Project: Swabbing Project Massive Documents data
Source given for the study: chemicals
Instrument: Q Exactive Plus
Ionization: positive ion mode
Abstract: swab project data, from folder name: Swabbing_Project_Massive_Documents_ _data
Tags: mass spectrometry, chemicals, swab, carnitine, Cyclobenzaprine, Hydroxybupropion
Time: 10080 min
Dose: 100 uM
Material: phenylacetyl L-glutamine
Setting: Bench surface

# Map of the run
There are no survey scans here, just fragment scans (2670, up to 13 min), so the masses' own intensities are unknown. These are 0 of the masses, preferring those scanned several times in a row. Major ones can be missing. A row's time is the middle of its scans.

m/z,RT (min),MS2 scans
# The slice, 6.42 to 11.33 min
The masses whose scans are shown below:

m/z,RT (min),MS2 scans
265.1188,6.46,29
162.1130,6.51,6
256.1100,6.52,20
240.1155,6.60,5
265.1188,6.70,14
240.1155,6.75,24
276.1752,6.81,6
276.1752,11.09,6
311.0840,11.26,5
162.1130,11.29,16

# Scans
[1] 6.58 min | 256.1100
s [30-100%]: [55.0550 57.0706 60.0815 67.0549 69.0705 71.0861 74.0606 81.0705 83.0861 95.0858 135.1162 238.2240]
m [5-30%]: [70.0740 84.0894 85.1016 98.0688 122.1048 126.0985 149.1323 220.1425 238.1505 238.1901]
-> Likely formula C13H18ClNO2 ([M+H]+, ion C13H19ClNO2+). A better scan would help confirm this.

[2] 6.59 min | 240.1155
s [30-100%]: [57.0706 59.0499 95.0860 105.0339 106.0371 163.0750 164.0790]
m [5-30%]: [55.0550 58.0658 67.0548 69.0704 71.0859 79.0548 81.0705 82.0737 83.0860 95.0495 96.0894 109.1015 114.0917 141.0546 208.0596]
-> Tentative composition C13H19ClNO+. A better scan would help confirm this.

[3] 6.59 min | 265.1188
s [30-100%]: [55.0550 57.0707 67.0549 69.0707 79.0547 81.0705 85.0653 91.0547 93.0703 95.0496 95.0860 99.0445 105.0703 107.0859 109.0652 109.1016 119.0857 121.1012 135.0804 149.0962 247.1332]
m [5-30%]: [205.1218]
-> Composition C13H17N2O4+; not identified further. A better scan would help confirm this.

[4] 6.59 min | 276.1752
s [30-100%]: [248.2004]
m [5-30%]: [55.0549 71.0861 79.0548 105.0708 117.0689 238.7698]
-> Tentative composition C20H22N+.

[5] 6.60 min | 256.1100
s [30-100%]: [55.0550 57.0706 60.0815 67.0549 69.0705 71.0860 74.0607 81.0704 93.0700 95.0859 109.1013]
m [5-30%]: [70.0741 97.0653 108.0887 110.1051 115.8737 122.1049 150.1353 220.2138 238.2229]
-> Tentative composition C13H19ClNO2+.

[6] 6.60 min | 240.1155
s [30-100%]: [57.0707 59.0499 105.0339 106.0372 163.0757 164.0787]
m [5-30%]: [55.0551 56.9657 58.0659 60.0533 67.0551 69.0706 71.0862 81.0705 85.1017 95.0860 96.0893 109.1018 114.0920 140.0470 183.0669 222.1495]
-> Tentative composition C13H19ClNO+. A better scan would help confirm this.

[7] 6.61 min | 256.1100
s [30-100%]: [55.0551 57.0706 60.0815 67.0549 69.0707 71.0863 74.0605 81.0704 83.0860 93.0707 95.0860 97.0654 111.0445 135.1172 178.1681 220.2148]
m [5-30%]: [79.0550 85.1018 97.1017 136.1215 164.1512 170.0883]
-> Tentative composition C13H19ClNO2+.

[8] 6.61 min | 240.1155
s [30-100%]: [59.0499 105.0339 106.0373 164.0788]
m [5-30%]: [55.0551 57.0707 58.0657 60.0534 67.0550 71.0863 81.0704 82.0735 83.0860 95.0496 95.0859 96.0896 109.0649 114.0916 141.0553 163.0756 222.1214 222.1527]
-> Tentative composition C13H19ClNO+. A better scan would help confirm this.

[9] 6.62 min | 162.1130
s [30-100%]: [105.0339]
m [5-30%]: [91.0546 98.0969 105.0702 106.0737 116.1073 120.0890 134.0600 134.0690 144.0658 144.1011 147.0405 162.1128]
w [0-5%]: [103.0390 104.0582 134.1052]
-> Precursor loses CH2O2 + H2O to 98.0969. Tentative composition C7H16NO3+. Some main peaks are unassigned, so the spectrum may be mixed.

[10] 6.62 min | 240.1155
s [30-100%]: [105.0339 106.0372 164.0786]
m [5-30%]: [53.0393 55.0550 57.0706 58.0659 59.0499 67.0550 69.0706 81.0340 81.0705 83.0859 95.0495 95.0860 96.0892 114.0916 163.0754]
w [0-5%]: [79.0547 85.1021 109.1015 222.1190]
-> Likely formula C13H18ClNO ([M+H]+, ion C13H19ClNO+). A better scan would help confirm this.

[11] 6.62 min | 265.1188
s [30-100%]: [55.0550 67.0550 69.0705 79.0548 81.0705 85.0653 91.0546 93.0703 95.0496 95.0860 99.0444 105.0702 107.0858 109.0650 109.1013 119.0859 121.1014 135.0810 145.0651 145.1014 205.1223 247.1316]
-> Composition C13H17N2O4+; not identified further. A better scan would help confirm this.

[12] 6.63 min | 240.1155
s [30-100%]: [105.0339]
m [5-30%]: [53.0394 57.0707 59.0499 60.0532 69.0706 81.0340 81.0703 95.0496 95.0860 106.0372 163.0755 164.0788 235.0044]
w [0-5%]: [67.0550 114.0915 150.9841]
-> Tentative composition C13H19ClNO+.

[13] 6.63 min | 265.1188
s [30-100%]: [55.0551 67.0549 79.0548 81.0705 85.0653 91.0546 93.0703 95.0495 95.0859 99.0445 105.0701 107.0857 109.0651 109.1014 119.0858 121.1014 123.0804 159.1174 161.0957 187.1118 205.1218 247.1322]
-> Composition C13H17N2O4+; not identified further. A better scan would help confirm this.

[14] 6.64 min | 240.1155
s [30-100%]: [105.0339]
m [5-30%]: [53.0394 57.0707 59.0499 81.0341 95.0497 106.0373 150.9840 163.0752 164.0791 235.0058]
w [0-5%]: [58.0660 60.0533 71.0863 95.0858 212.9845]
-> Tentative composition C13H19ClNO+.

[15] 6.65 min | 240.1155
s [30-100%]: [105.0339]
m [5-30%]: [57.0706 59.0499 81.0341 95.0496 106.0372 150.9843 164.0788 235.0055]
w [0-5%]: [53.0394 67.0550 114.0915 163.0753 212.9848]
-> Tentative composition C13H19ClNO+.

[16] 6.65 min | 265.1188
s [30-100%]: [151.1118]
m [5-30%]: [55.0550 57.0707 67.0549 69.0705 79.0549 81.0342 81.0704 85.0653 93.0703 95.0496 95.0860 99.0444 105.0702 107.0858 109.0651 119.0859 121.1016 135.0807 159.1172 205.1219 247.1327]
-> Composition C13H17N2O4+; not identified further. A better scan would help confirm this.

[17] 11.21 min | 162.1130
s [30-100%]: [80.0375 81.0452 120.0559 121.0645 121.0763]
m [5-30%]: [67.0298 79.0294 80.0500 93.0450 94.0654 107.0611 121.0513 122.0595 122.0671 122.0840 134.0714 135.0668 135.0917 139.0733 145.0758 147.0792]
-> Composition C7H16NO3+; not identified further. A better scan would help confirm this. Some main peaks are unassigned, so the spectrum may be mixed.

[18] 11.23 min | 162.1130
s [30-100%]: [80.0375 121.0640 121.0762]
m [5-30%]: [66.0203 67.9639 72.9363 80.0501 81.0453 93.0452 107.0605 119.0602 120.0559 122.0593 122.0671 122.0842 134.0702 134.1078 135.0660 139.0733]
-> Tentative composition C7H16NO3+. A better scan would help confirm this. Some main peaks are unassigned, so the spectrum may be mixed.

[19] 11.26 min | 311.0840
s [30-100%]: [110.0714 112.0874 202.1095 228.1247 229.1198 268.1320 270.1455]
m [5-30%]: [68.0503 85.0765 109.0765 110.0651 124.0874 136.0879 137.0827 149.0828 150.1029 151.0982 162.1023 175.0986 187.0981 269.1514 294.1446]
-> Small ions: 109.0765 C6H9N2+, 85.0765 C4H9N2+, 68.0503 C4H6N+. No confident formula. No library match.

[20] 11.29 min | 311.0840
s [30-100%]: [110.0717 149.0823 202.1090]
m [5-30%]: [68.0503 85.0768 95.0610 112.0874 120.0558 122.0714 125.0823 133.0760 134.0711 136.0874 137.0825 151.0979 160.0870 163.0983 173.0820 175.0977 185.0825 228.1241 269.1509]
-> Small ions: 133.0760 C8H9N2+, 95.0610 C5H7N2+, 85.0768 C4H9N2+, 68.0503 C4H6N+. No confident formula. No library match.

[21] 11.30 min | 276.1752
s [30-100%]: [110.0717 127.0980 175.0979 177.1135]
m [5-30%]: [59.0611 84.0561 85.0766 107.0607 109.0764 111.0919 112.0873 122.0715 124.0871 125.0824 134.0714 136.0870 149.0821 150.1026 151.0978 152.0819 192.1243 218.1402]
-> Small ions: 111.0919 C6H11N2+, 85.0766 C4H9N2+, 59.0611 C2H7N2+. No confident formula. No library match.

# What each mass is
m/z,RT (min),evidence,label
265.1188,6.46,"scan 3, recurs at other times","probably C13H17N2O4+ (perhaps background, or a peak's tail)"
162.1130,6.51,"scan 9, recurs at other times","tentatively C7H16NO3+ (the spectrum may be mixed) (perhaps background, or a peak's tail)"
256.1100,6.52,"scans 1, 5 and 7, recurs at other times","probably C13H18ClNO2 [M+H]+ (perhaps background, or a peak's tail)"
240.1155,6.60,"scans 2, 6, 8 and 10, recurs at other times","probably C13H18ClNO [M+H]+ (perhaps background, or a peak's tail)"
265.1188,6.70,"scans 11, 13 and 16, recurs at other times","probably C13H17N2O4+ (perhaps background, or a peak's tail)"
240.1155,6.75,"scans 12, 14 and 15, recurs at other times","tentatively C13H19ClNO+ (perhaps background, or a peak's tail)"
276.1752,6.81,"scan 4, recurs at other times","tentatively C20H22N+ (perhaps background, or a peak's tail)"
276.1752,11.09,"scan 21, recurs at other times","unknown (perhaps background, or a peak's tail)"
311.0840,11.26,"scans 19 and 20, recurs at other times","unknown (perhaps background, or a peak's tail)"
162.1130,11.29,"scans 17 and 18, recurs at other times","probably C7H16NO3+ (the spectrum may be mixed) (perhaps background, or a peak's tail)"